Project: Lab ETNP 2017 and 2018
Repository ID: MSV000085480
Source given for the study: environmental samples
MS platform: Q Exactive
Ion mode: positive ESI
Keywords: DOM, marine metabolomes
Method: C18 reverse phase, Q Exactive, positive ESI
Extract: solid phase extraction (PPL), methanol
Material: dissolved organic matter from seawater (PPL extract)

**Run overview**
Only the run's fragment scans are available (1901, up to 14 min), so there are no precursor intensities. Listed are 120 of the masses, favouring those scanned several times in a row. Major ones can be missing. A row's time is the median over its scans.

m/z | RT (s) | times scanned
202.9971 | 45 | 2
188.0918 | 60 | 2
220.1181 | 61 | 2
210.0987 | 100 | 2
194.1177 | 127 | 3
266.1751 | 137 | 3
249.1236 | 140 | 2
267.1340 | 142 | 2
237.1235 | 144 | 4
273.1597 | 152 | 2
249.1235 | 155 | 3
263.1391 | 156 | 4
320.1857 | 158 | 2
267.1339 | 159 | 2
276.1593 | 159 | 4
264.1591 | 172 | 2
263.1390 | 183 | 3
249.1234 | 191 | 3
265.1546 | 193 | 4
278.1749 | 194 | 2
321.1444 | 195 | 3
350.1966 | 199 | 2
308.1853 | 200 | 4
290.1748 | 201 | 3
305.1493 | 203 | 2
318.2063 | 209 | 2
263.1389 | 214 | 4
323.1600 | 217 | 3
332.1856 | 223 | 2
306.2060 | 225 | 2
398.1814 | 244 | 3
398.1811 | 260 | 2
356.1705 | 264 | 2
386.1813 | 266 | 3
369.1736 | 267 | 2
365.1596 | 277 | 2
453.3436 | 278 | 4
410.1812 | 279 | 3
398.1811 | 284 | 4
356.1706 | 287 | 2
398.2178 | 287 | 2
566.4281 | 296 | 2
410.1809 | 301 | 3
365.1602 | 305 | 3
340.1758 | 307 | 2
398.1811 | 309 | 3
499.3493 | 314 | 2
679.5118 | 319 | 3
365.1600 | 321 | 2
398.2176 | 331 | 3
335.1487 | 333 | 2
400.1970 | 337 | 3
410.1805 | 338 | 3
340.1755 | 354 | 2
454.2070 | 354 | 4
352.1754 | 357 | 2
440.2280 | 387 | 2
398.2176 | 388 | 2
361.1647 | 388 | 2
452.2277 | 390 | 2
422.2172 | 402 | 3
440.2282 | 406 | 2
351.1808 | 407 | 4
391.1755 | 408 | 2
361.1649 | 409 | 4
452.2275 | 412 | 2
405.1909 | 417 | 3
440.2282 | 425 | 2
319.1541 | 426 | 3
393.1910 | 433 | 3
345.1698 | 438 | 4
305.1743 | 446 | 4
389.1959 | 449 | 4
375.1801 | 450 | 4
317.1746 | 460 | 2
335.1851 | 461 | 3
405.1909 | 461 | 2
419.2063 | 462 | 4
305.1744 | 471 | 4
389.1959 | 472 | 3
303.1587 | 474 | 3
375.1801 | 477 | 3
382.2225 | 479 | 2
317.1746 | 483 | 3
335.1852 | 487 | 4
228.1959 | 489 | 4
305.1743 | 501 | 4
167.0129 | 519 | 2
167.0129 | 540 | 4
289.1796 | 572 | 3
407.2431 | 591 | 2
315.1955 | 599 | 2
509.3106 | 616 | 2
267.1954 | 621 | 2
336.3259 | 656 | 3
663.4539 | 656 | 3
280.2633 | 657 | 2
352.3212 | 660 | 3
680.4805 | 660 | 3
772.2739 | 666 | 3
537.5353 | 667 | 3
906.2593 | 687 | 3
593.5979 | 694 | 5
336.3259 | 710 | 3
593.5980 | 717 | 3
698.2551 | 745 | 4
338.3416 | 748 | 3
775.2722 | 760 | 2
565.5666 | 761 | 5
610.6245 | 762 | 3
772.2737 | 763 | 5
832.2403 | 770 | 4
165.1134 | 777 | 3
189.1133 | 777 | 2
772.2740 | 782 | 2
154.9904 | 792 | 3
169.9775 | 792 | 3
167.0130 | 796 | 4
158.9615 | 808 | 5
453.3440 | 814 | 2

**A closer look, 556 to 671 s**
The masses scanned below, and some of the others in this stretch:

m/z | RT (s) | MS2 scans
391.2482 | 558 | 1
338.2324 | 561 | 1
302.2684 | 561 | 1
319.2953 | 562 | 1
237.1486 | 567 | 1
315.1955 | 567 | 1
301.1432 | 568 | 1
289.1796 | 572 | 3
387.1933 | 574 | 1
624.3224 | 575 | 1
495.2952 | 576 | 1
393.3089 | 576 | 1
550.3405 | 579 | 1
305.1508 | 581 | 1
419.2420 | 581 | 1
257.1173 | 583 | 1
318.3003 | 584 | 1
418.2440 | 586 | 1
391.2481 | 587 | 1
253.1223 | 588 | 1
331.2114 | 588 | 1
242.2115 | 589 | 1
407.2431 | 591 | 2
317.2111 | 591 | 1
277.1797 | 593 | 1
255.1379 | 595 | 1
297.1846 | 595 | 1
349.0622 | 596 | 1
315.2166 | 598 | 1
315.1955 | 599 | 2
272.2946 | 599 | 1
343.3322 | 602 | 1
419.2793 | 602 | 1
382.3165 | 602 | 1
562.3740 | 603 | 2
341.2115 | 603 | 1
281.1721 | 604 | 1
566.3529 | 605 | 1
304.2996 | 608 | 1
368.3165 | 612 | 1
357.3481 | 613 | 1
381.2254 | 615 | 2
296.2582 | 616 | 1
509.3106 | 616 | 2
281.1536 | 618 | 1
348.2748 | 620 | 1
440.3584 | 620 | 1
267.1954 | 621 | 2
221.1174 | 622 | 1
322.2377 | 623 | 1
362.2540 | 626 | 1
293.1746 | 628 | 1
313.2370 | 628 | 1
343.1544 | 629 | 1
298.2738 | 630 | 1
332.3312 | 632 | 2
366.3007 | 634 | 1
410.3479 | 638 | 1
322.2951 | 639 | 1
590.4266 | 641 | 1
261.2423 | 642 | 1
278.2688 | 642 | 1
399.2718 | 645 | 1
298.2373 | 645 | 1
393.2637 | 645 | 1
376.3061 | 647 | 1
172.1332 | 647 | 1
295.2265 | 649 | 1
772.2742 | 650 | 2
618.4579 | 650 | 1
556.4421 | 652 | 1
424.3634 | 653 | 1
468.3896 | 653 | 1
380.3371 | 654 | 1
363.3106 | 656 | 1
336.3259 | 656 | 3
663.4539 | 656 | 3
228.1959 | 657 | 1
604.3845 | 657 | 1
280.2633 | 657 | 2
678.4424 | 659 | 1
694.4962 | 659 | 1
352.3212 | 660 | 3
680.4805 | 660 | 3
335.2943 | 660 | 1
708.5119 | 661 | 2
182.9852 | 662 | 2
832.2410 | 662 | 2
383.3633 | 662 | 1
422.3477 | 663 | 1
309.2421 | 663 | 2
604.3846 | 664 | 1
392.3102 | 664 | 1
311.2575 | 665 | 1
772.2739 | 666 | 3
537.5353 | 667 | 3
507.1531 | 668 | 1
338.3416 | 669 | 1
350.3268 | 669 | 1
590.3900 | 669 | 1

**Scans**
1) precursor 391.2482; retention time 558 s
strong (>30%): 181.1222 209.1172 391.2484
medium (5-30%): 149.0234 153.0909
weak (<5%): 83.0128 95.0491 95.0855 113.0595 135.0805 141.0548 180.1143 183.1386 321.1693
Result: Composition C23H35O5+; not identified further. Confidence 0.91.
Peak formulas, by exact mass: 83.0128 C4H3O2+ | 95.0491 C6H7O+ | 95.0855 C7H11+ | 113.0595 C6H9O2+ | 135.0805 C9H11O+ | 141.0548 C7H9O3+ | 149.0234 C8H5O3+ | 153.0909 C9H13O2+ | 181.1222 C11H17O2+ | 183.1386 C11H19O2+ | 209.1172 C12H17O3+ | 321.1693 C18H25O5+ (C5H10 lost) | 391.2484 precursor

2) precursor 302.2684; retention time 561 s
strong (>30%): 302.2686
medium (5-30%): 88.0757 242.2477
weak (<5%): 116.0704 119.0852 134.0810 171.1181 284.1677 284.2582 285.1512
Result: Composition C17H36NO3+; not identified further. Confidence 1.00. Likely class: Carboxylic acids and derivatives.
Peak formulas, by exact mass: 88.0757 C4H10NO+ | 116.0704 C5H10NO2+ | 134.0810 C5H12NO3+ | 242.2477 C15H32NO+ (C2H4O2 lost) | 284.2582 C17H34NO2+ (H2O lost) | 302.2686 precursor

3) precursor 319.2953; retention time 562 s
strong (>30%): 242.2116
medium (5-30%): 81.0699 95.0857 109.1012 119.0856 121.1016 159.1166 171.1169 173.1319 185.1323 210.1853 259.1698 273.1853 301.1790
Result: Composition C17H39N2O3+; not identified further. This ion alone may not settle the call. Confidence 0.95.
Peak formulas, by exact mass: 81.0699 C6H9+ | 95.0857 C7H11+ | 109.1012 C8H13+ | 119.0856 C9H11+ | 121.1016 C9H13+ | 159.1166 C12H15+ | 173.1319 C13H17+ | 242.2116 C14H28NO2+

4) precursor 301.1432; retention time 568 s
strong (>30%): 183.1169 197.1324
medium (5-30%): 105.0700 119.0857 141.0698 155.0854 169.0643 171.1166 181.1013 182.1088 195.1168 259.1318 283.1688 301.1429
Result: Composition C18H21O4+; not identified further. Confidence 0.94.
Peak formulas, by exact mass: 105.0700 C8H9+ | 119.0857 C9H11+ | 141.0698 C11H9+ | 155.0854 C12H11+ | 169.0643 C12H9O+ | 171.1166 C13H15+ | 181.1013 C14H13+ | 182.1088 C14H14+• | 183.1169 C14H15+ | 195.1168 C15H15+ | 197.1324 C15H17+ | 259.1318 C16H19O3+ (C2H2O lost) | 301.1429 precursor

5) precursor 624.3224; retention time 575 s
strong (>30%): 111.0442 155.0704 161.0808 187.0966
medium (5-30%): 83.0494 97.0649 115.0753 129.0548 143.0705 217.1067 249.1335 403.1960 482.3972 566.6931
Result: Likely formula C28H46O14 ([M+NH4]+, ion C28H50NO14+). Confidence 0.95.
Peak formulas, by exact mass: 83.0494 C5H7O+ | 97.0649 C6H9O+ | 111.0442 C6H7O2+ | 115.0753 C6H11O2+ | 129.0548 C6H9O3+ | 143.0705 C7H11O3+ | 155.0704 C8H11O3+ | 161.0808 C7H13O4+ | 187.0966 C9H15O4+ | 217.1067 C10H17O5+ | 249.1335 C11H21O6+ | 403.1960 C19H31O9+

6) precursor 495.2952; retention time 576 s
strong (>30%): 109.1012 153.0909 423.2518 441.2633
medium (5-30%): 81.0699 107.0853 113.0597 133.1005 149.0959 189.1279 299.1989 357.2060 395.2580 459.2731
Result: Composition C27H43O8+; not identified further. Confidence 0.99.
Peak formulas, by exact mass: 81.0699 C6H9+ | 107.0853 C8H11+ | 109.1012 C8H13+ | 113.0597 C6H9O2+ | 133.1005 C10H13+ | 149.0959 C10H13O+ | 153.0909 C9H13O2+ | 189.1279 C13H17O+ | 395.2580 C26H35O3+ | 423.2518 C27H35O4+ | 441.2633 C27H37O5+ (3 H2O lost) | 459.2731 C27H39O6+ (2 H2O lost)

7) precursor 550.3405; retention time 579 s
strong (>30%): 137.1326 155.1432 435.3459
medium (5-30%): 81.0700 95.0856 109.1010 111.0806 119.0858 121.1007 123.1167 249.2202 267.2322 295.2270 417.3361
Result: Likely formula C27H48O8S ([M+NH4]+, ion C27H52NO8S+). Confidence 0.88.
Peak formulas, by exact mass: 81.0700 C6H9+ | 95.0856 C7H11+ | 109.1010 C8H13+ | 111.0806 C7H11O+ | 119.0858 C9H11+ | 121.1007 C9H13+ | 123.1167 C9H15+ | 137.1326 C10H17+ | 155.1432 C10H19O+ | 267.2322 C17H31O2+ | 295.2270 C18H31O3+

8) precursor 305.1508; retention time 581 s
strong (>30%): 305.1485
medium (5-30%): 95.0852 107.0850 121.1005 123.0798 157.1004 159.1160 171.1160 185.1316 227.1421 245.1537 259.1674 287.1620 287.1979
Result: Small ions: 121.1005 C9H13+, 107.0850 C8H11+, 95.0852 C7H11+.

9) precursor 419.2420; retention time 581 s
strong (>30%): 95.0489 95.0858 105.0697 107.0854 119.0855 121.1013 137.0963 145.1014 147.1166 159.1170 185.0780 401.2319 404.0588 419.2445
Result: Best ion formula, uncertain: C24H35O6+. Confidence 0.57.
Peak formulas, by exact mass: 95.0489 C6H7O+ | 95.0858 C7H11+ | 105.0697 C8H9+ | 107.0854 C8H11+ | 119.0855 C9H11+ | 121.1013 C9H13+ | 137.0963 C9H13O+ | 145.1014 C11H13+ | 147.1166 C11H15+ | 159.1170 C12H15+ | 401.2319 C24H33O5+ (H2O lost) | 419.2445 precursor

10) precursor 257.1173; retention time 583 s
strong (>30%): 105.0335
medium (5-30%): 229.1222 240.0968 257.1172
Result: Composition C16H17O3+; not identified further. Confidence 0.99.
Peak formulas, by exact mass: 105.0335 C7H5O+ | 229.1222 C15H17O2+ (CO lost) | 257.1172 precursor

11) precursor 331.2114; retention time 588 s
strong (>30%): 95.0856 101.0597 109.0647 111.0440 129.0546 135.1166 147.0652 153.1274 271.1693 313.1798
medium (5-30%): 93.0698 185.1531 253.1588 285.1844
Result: Likely formula C17H30O6 ([M+H]+, ion C17H31O6+). Confidence 0.96. Likely class: Fatty Acyls.
Peak formulas, by exact mass: 93.0698 C7H9+ | 95.0856 C7H11+ | 101.0597 C5H9O2+ | 109.0647 C7H9O+ | 111.0440 C6H7O2+ | 129.0546 C6H9O3+ | 135.1166 C10H15+ | 147.0652 C6H11O4+ | 153.1274 C10H17O+ | 185.1531 C11H21O2+

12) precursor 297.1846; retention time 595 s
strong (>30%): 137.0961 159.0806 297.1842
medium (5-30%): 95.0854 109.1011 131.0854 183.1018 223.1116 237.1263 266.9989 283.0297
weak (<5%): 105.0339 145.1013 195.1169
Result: Best ion formula, uncertain: C20H25O2+. Confidence 0.89.
Peak formulas, by exact mass: 95.0854 C7H11+ | 105.0339 C7H5O+ | 109.1011 C8H13+ | 131.0854 C10H11+ | 137.0961 C9H13O+ | 145.1013 C11H13+ | 159.0806 C11H11O+ | 223.1116 C16H15O+ (C4H10O lost) | 297.1842 precursor

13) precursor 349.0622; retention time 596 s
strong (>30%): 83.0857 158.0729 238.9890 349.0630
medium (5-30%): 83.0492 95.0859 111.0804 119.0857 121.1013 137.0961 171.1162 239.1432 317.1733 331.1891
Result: Small ions: 137.0961 C9H13O+, 121.1013 C9H13+, 119.0857 C9H11+, 111.0804 C7H11O+, 95.0859 C7H11+, 83.0857 C6H11+, 83.0492 C5H7O+. Formula candidates: C13H18ClN2O5S+ 0.09.

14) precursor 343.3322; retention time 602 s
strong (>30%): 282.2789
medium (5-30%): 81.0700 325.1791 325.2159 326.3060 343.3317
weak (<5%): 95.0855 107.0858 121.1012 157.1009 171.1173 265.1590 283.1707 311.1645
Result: Likely formula C20H42N2O2 ([M+H]+, ion C20H43N2O2+). Confidence 0.95.
Peak formulas, by exact mass: 81.0700 C6H9+ | 282.2789 C18H36NO+ (C2H7NO lost) | 326.3060 C20H40NO2+ (NH3 lost) | 343.3317 precursor

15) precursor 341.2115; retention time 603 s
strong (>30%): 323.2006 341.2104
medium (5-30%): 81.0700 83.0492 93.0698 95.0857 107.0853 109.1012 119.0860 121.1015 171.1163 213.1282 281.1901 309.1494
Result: Composition C22H29O3+; not identified further. Confidence 1.00.
Peak formulas, by exact mass: 81.0700 C6H9+ | 83.0492 C5H7O+ | 93.0698 C7H9+ | 95.0857 C7H11+ | 107.0853 C8H11+ | 109.1012 C8H13+ | 119.0860 C9H11+ | 121.1015 C9H13+ | 171.1163 C13H15+ | 213.1282 C15H17O+ | 281.1901 C20H25O+ (C2H4O2 lost) | 323.2006 C22H27O2+ (H2O lost) | 341.2104 precursor

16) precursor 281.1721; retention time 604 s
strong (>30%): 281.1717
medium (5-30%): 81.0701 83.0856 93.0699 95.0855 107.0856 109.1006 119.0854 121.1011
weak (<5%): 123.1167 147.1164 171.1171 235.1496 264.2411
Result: Best ion formula, uncertain: C14H26NaO4+. This spectrum alone may not be enough to confirm it. Confidence 0.67.
Peak formulas, by exact mass: 81.0701 C6H9+ | 83.0856 C6H11+ | 93.0699 C7H9+ | 95.0855 C7H11+ | 107.0856 C8H11+ | 109.1006 C8H13+ | 119.0854 C9H11+ | 121.1011 C9H13+ | 123.1167 C9H15+ | 147.1164 C11H15+ | 171.1171 C13H15+ | 281.1717 precursor

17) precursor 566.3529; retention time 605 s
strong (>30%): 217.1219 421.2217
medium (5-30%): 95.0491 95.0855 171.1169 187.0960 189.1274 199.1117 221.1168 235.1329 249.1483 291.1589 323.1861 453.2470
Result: Best ion formula, uncertain: C27H52NO11+. This spectrum alone may not be enough to confirm it. Confidence 0.56.
Peak formulas, by exact mass: 95.0491 C6H7O+ | 95.0855 C7H11+ | 171.1169 C13H15+ | 187.0960 C9H15O4+ | 189.1274 C13H17O+ | 199.1117 C14H15O+ | 217.1219 C14H17O2+ | 221.1168 C13H17O3+ | 235.1329 C14H19O3+ | 249.1483 C15H21O3+ | 291.1589 C17H23O4+ | 453.2470 C24H37O8+

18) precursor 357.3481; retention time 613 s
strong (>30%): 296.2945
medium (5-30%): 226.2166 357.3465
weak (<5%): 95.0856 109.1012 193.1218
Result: Likely formula C21H44N2O2 ([M+H]+, ion C21H45N2O2+). Confidence 0.87.
Structure candidates for C21H44N2O2 [M+H]+, most likely first: 0.43 3-(hexadecanoylamino)-N,N-dimethylpropan-1-amine oxide, CCCCCCCCCCCCCCCC(=O)NCCC[N+](C)(C)[O-] | 0.03 N-[3-(2-hydroxyethylamino)propyl]hexadecanamide, CCCCCCCCCCCCCCCC(=O)NCCCNCCO | 0.54 not listed
Peak formulas, by exact mass: 226.2166 C14H28NO+ | 296.2945 C19H38NO+ (C2H7NO lost) | 357.3465 precursor

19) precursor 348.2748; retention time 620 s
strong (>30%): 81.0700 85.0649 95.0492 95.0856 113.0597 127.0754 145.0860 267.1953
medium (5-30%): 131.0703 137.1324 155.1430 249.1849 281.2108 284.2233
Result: Likely formula C18H34O5 ([M+NH4]+, ion C18H38NO5+). Confidence 0.94.
Peak formulas, by exact mass: 81.0700 C6H9+ | 85.0649 C5H9O+ | 95.0492 C6H7O+ | 95.0856 C7H11+ | 113.0597 C6H9O2+ | 127.0754 C7H11O2+ | 131.0703 C6H11O3+ | 137.1324 C10H17+ | 145.0860 C7H13O3+ | 155.1430 C10H19O+ | 249.1849 C16H25O2+ | 267.1953 C16H27O3+ | 281.2108 C17H29O3+ | 284.2233 C16H30NO3+

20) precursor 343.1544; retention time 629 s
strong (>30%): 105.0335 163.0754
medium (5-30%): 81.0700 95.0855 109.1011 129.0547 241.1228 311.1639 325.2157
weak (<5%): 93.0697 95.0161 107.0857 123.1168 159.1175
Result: Composition C20H23O5+; not identified further. Confidence 0.99.
Peak formulas, by exact mass: 81.0700 C6H9+ | 93.0697 C7H9+ | 95.0855 C7H11+ | 105.0335 C7H5O+ | 107.0857 C8H11+ | 109.1011 C8H13+ | 123.1168 C9H15+ | 129.0547 C6H9O3+ | 159.1175 C12H15+ | 163.0754 C10H11O2+ | 241.1228 C16H17O2+

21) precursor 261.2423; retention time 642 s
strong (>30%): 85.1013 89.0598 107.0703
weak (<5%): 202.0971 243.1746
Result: [M+H]+ of C15H32O3; probably 2-(2-undecoxyethoxy)ethanol, CCCCCCCCCCCOCCOCCO or a near isomer. Confidence 0.72. Likely class: Organooxygen compounds.
Peak formulas, by exact mass: 85.1013 C6H13+ | 107.0703 C4H11O3+

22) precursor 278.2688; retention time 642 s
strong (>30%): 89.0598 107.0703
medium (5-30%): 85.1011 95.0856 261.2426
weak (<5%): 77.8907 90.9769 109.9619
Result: Elutes with scan 21, and the two masses fit one molecule, C15H32O3, as [M+H]+ there and [M+NH4]+ here. So this ion is probably C15H36NO3+.
Structure candidates for C15H32O3 [M+NH4]+, most likely first: 0.40 2-(2-undecoxyethoxy)ethanol, CCCCCCCCCCCOCCOCCO | 0.05 2-[2-(9-methyldecoxy)ethoxy]ethanol, CC(C)CCCCCCCCOCCOCCO | 0.55 not listed
Peak formulas, by exact mass: 85.1011 C6H13+ | 95.0856 C7H11+ | 107.0703 C4H11O3+ | 261.2426 C15H33O3+ (NH3 lost)

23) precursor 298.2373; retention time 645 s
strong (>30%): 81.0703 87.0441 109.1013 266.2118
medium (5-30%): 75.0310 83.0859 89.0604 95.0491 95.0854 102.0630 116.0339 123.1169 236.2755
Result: Composition C17H32NO3+; not identified further. Confidence 0.99.
Peak formulas, by exact mass: 81.0703 C6H9+ | 83.0859 C6H11+ | 87.0441 C4H7O2+ | 95.0491 C6H7O+ | 95.0854 C7H11+ | 109.1013 C8H13+ | 116.0339 C4H6NO3+ | 123.1169 C9H15+ | 266.2118 C16H28NO2+ (CH4O lost)

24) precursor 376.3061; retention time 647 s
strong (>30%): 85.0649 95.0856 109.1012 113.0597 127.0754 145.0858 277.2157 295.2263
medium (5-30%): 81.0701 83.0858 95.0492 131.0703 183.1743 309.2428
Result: Likely formula C20H38O5 ([M+NH4]+, ion C20H42NO5+). Confidence 0.98.
Peak formulas, by exact mass: 81.0701 C6H9+ | 83.0858 C6H11+ | 85.0649 C5H9O+ | 95.0492 C6H7O+ | 95.0856 C7H11+ | 109.1012 C8H13+ | 113.0597 C6H9O2+ | 127.0754 C7H11O2+ | 131.0703 C6H11O3+ | 145.0858 C7H13O3+ | 183.1743 C12H23O+ | 277.2157 C18H29O2+ | 295.2263 C18H31O3+ | 309.2428 C19H33O3+

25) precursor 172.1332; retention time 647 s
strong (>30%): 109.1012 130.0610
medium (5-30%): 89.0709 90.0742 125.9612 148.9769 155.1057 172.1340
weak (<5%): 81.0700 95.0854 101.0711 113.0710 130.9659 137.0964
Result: Composition C9H18NO2+; not identified further.

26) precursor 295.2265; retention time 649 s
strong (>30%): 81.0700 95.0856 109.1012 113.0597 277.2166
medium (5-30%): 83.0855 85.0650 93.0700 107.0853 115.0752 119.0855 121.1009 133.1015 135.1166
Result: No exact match. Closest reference: FA 18:2 ([M+H-H2O]+ 263.2369), shifted by +31.9898 (+O2). That gives C18H31O3+. The scaffold is a hypothesis.
Peak formulas, by exact mass: 81.0700 C6H9+ | 83.0855 C6H11+ | 85.0650 C5H9O+ | 93.0700 C7H9+ | 95.0856 C7H11+ | 107.0853 C8H11+ | 109.1012 C8H13+ | 113.0597 C6H9O2+ | 115.0752 C6H11O2+ | 119.0855 C9H11+ | 121.1009 C9H13+ | 133.1015 C10H13+ | 135.1166 C10H15+ | 277.2166 C18H29O2+ (H2O lost)

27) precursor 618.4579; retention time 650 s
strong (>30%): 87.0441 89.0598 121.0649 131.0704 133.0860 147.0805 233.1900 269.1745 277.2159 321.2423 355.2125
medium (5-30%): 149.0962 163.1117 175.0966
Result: Likely formula C33H60O9 ([M+NH4]+, ion C33H64NO9+). Confidence 0.95.
Peak formulas, by exact mass: 87.0441 C4H7O2+ | 121.0649 C8H9O+ | 131.0704 C6H11O3+ | 147.0805 C10H11O+ | 149.0962 C10H13O+ | 163.1117 C11H15O+ | 175.0966 C8H15O4+ | 233.1900 C16H25O+ | 269.1745 C15H25O4+ | 277.2159 C18H29O2+ | 321.2423 C20H33O3+

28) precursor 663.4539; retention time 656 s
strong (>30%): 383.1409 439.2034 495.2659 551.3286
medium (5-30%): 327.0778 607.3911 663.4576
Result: Tris(2,4-di-tert-butylphenyl)phosphate, C42H63O4P, [M+H]+, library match (level 2). SMILES CC(C)(C)c1ccc(OP(=O)(Oc2ccc(C(C)(C)C)cc2C(C)(C)C)Oc2ccc(C(C)(C)C)cc2C(C)(C)C)c(C(C)(C)C)c1.
Peak formulas, by exact mass: 383.1409 C22H24O4P+ | 439.2034 C26H32O4P+ | 495.2659 C30H40O4P+ | 551.3286 C34H48O4P+ | 607.3911 C38H56O4P+ (C4H8 lost) | 663.4576 precursor

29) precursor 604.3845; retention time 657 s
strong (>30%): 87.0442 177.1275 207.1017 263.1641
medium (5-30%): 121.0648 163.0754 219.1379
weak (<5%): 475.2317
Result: Likely Cc1cc(CCC(=O)OCCOCCOCCOC(=O)CCc2cc(C)c(O)c(C(C)(C)C)c2)cc(C(C)(C)C)c1O (C34H50O8, [M+NH4]+). Confidence 0.85. Likely class: Benzene and substituted derivatives.
Structure candidates for C34H50O8 [M+NH4]+, most likely first: 0.85 Cc1cc(CCC(=O)OCCOCCOCCOC(=O)CCc2cc(C)c(O)c(C(C)(C)C)c2)cc(C(C)(C)C)c1O | 0.15 not listed
Peak formulas, by exact mass: 87.0442 C4H7O2+ | 121.0648 C8H9O+ | 163.0754 C10H11O2+ | 177.1275 C12H17O+ from *Cc1cc(C)c(O)c(C(C)(C)C)c1 | 207.1017 C12H15O3+ | 219.1379 C14H19O2+ from *C(=O)CCc1cc(C)c(O)c(C(C)(C)C)c1 | 263.1641 C16H23O3+ from *CCOC(=O)CCc1cc(C)c(O)c(C(C)(C)C)c1

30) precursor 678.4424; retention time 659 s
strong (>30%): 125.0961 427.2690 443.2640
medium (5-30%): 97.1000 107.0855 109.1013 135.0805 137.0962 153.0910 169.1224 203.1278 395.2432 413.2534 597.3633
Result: Likely formula C34H60O12 ([M+NH4]+, ion C34H64NO12+). Confidence 0.94.
Structure candidates for C34H60O12 [M+NH4]+, most likely first: 0.18 COC(=O)CCCCCCCC(=O)OCC(COC(=O)CCCCCCCC(OC)OC)OC(=O)CCCCCCCC(=O)OC (in silico) | 0.82 not listed
Peak formulas, by exact mass: 107.0855 C8H11+ | 109.1013 C8H13+ | 125.0961 C8H13O+ | 135.0805 C9H11O+ | 137.0962 C9H13O+ | 153.0910 C9H13O2+ | 169.1224 C10H17O2+ | 203.1278 C10H19O4+ | 413.2534 C22H37O7+ | 427.2690 C23H39O7+ | 443.2640 C23H39O8+ | 597.3633 C32H53O10+

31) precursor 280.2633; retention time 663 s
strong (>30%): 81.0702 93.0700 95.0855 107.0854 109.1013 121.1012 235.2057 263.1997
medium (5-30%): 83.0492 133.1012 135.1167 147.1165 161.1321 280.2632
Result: Best ion formula, uncertain: C18H34NO+. Confidence 0.85.
Peak formulas, by exact mass: 81.0702 C6H9+ | 83.0492 C5H7O+ | 93.0700 C7H9+ | 95.0855 C7H11+ | 107.0854 C8H11+ | 109.1013 C8H13+ | 121.1012 C9H13+ | 133.1012 C10H13+ | 135.1167 C10H15+ | 147.1165 C11H15+ | 235.2057 C16H27O+ (C2H7N lost) | 280.2632 precursor

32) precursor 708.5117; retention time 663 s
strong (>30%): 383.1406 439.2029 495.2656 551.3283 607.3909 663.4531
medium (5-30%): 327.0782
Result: Losses from the precursor: C2H7N to 663.4531. Formula candidates: C44H71NO4P+ 0.16.

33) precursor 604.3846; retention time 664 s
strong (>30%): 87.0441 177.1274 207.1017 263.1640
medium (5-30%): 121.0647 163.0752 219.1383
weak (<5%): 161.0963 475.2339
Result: Likely Cc1cc(CCC(=O)OCCOCCOCCOC(=O)CCc2cc(C)c(O)c(C(C)(C)C)c2)cc(C(C)(C)C)c1O (C34H50O8, [M+NH4]+). Confidence 0.85. Likely class: Benzene and substituted derivatives.
Structure candidates for C34H50O8 [M+NH4]+, most likely first: 0.85 Cc1cc(CCC(=O)OCCOCCOCCOC(=O)CCc2cc(C)c(O)c(C(C)(C)C)c2)cc(C(C)(C)C)c1O | 0.15 not listed
Peak formulas, by exact mass: 87.0441 C4H7O2+ | 121.0647 C8H9O+ | 163.0752 C10H11O2+ | 177.1274 C12H17O+ from *Cc1cc(C)c(O)c(C(C)(C)C)c1 | 207.1017 C12H15O3+ | 219.1383 C14H19O2+ from *C(=O)CCc1cc(C)c(O)c(C(C)(C)C)c1 | 263.1640 C16H23O3+ from *CCOC(=O)CCc1cc(C)c(O)c(C(C)(C)C)c1

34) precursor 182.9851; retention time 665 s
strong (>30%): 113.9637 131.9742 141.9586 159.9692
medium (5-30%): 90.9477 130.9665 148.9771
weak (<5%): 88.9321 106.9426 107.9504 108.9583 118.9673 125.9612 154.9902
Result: Likely iron adduct ion: FeC5H7N2O2+. Confidence 0.91.

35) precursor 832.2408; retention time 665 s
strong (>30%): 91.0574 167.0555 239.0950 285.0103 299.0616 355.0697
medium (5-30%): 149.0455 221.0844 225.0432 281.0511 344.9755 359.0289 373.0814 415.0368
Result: Likely siloxane background ion. Confidence 0.95.

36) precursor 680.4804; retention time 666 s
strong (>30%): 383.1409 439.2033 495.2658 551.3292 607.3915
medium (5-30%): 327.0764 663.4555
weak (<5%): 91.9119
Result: Comes out with scan 28, and together they fit one molecule, C42H63O4P, as [M+H]+ there and [M+NH4]+ here. Likely Tris(2,4-di-tert-butylphenyl)phosphate, CC(C)(C)c1ccc(OP(=O)(Oc2ccc(C(C)(C)C)cc2C(C)(C)C)Oc2ccc(C(C)(C)C)cc2C(C)(C)C)c(C(C)(C)C)c1 (C42H63O4P, [M+NH4]+). Confidence 0.84. Likely class: Organic phosphoric acids and derivatives.
Structure candidates for C42H63O4P [M+NH4]+, most likely first: 0.84 Tris(2,4-di-tert-butylphenyl)phosphate, CC(C)(C)c1ccc(OP(=O)(Oc2ccc(C(C)(C)C)cc2C(C)(C)C)Oc2ccc(C(C)(C)C)cc2C(C)(C)C)c(C(C)(C)C)c1 | 0.16 not listed
Peak formulas, by exact mass: 383.1409 C22H24O4P+ | 439.2033 C26H32O4P+ | 495.2658 C30H40O4P+ | 551.3292 C34H48O4P+ | 607.3915 C38H56O4P+ (C4H11N lost) | 663.4555 C42H64O4P+ (NH3 lost)

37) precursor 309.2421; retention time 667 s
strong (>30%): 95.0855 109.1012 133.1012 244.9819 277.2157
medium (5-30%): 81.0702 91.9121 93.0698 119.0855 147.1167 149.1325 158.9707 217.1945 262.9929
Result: Composition C19H33O3+; not identified further. This scan alone may not settle the call. Confidence 0.94.
Peak formulas, by exact mass: 81.0702 C6H9+ | 93.0698 C7H9+ | 95.0855 C7H11+ | 109.1012 C8H13+ | 119.0855 C9H11+ | 133.1012 C10H13+ | 147.1167 C11H15+ | 149.1325 C11H17+ | 217.1945 C16H25+ (C3H8O3 lost) | 277.2157 C18H29O2+ (CH4O lost)

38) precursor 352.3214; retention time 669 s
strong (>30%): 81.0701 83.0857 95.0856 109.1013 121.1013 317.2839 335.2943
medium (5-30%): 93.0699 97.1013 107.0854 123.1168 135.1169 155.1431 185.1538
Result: Tentatively the lipid FA 22:3 (C22H38O2, [M+NH4]+). Confidence 0.54.
Peak formulas, by exact mass: 81.0701 C6H9+ | 83.0857 C6H11+ | 93.0699 C7H9+ | 95.0856 C7H11+ | 97.1013 C7H13+ | 107.0854 C8H11+ | 109.1013 C8H13+ | 121.1013 C9H13+ | 123.1168 C9H15+ | 135.1169 C10H15+ | 155.1431 C10H19O+ | 185.1538 C11H21O2+ | 317.2839 C22H37O+ (H2O + NH3 lost) | 335.2943 C22H39O2+ (NH3 lost)

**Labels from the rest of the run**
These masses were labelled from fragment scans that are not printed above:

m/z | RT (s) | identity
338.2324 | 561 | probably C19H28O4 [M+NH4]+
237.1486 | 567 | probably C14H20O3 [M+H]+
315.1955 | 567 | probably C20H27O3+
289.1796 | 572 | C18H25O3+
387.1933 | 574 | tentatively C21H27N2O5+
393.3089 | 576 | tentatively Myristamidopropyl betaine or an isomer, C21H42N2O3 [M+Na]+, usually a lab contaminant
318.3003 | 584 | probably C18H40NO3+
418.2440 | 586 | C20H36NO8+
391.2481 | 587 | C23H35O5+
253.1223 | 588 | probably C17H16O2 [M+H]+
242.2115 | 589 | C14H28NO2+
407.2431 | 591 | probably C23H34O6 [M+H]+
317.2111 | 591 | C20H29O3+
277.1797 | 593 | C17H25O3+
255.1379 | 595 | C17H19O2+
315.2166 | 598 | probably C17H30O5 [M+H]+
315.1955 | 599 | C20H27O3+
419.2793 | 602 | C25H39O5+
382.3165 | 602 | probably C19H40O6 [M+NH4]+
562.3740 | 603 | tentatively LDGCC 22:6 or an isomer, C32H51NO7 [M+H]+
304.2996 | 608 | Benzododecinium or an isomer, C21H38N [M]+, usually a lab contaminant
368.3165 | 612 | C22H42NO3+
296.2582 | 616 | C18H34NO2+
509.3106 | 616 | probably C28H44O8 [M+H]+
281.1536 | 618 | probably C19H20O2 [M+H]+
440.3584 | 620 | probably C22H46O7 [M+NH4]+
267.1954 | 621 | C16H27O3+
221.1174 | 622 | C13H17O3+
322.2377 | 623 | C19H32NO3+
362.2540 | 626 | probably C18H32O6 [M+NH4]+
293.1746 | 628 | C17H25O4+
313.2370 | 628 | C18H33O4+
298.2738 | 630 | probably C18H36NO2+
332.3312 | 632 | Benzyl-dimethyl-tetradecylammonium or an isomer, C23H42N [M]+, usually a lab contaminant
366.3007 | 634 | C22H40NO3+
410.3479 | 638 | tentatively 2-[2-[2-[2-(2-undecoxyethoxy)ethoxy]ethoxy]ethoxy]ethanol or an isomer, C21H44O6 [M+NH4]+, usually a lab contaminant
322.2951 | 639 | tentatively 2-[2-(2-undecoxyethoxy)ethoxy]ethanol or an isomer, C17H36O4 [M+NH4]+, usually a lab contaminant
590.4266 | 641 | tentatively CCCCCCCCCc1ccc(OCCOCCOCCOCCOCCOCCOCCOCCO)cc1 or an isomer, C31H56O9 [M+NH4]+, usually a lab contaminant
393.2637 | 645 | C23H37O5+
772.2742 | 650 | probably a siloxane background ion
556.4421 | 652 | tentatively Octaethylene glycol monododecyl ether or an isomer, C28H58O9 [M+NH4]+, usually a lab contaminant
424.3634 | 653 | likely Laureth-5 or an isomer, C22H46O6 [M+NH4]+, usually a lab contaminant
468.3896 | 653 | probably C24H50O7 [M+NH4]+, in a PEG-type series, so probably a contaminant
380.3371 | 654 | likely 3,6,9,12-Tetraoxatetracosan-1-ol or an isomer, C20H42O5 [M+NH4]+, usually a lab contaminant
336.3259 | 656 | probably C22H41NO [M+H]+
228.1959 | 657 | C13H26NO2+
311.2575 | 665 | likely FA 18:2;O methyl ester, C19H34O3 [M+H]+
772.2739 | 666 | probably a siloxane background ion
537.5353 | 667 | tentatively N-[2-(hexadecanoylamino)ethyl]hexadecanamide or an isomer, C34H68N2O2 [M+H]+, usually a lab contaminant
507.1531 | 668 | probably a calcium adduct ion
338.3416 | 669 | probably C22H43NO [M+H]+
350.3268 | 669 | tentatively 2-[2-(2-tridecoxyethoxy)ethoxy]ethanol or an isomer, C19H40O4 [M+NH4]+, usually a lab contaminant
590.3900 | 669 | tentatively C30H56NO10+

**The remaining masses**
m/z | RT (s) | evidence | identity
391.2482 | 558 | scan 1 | C23H35O5+
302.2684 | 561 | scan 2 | C17H36NO3+
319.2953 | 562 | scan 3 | probably C17H39N2O3+
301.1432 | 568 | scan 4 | C18H21O4+
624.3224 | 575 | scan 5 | probably C28H46O14 [M+NH4]+
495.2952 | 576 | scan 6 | C27H43O8+
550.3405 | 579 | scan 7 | probably C27H48O8S [M+NH4]+
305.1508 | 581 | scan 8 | not assigned
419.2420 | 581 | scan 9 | tentatively C24H35O6+
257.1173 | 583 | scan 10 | C16H17O3+
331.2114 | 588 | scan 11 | probably C17H30O6 [M+H]+
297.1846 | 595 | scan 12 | tentatively C20H25O2+
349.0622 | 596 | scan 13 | not assigned
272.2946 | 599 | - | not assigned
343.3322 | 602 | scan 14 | probably C20H42N2O2 [M+H]+
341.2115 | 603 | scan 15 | C22H29O3+
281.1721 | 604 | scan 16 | tentatively C14H26NaO4+
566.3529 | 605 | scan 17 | tentatively C27H52NO11+
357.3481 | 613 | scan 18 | probably C21H44N2O2 [M+H]+
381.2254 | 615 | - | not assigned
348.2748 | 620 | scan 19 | probably C18H34O5 [M+NH4]+
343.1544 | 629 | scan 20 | C20H23O5+
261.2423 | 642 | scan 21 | likely 2-(2-undecoxyethoxy)ethanol or an isomer, C15H32O3 [M+H]+, usually a lab contaminant
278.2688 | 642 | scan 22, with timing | probably [M+NH4]+ of the molecule that gives 261.2423 (likely 2-(2-undecoxyethoxy)ethanol or an isomer), usually a lab contaminant
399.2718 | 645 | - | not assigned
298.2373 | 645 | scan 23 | C17H32NO3+
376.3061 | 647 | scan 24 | probably C20H38O5 [M+NH4]+
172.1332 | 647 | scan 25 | probably C9H18NO2+
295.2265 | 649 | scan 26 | C18H31O3+
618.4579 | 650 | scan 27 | probably C33H60O9 [M+NH4]+
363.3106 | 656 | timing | probably [M+H]+ of the molecule that gives 380.3371 (likely 3,6,9,12-Tetraoxatetracosan-1-ol or an isomer), usually a lab contaminant
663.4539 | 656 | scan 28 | putatively Tris(2,4-di-tert-butylphenyl)phosphate, C42H63O4P [M+H]+, usually a lab contaminant
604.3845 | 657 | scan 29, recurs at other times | likely Cc1cc(CCC(=O)OCCOCCOCCOC(=O)CCc2cc(C)c(O)c(C(C)(C)C)c2)cc(C(C)(C)C)c1O, C34H50O8 [M+NH4]+, usually a lab contaminant (perhaps background, or a peak's tail)
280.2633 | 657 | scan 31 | tentatively C18H34NO+
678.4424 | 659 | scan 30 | probably C34H60O12 [M+NH4]+
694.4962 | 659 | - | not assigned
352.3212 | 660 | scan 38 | tentatively FA 22:3, C22H38O2 [M+NH4]+
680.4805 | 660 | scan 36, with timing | probably [M+NH4]+ of the molecule that gives 663.4539 (putatively Tris(2,4-di-tert-butylphenyl)phosphate), usually a lab contaminant
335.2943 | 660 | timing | probably [M+H]+ of the molecule that gives 352.3212 (tentatively FA 22:3)
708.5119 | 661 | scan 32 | not assigned
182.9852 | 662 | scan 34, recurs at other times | probably an iron adduct ion (perhaps background, or a peak's tail)
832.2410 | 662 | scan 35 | probably a siloxane background ion
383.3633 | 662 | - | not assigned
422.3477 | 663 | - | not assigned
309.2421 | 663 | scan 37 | probably C19H33O3+
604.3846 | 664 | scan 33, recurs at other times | likely Cc1cc(CCC(=O)OCCOCCOCCOC(=O)CCc2cc(C)c(O)c(C(C)(C)C)c2)cc(C(C)(C)C)c1O, C34H50O8 [M+NH4]+, usually a lab contaminant (perhaps background, or a peak's tail)
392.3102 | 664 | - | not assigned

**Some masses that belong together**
- At 642 s, 2 masses probably come from one molecule, likely 2-(2-undecoxyethoxy)ethanol or an isomer (C15H32O3), usually a lab contaminant: 261.2423 [M+H]+ and 278.2688 [M+NH4]+.
- At 654 s, 2 masses probably come from one molecule, likely 3,6,9,12-Tetraoxatetracosan-1-ol or an isomer (C20H42O5), usually a lab contaminant: 380.3371 [M+NH4]+ and 363.3106 [M+H]+.
- At 656 s, 2 masses probably come from one molecule, putatively Tris(2,4-di-tert-butylphenyl)phosphate (C42H63O4P), usually a lab contaminant: 663.4539 [M+H]+ and 680.4805 [M+NH4]+.
- At 660 s, 2 masses probably come from one molecule, tentatively FA 22:3 (C22H38O2): 352.3212 [M+NH4]+ and 335.2943 [M+H]+.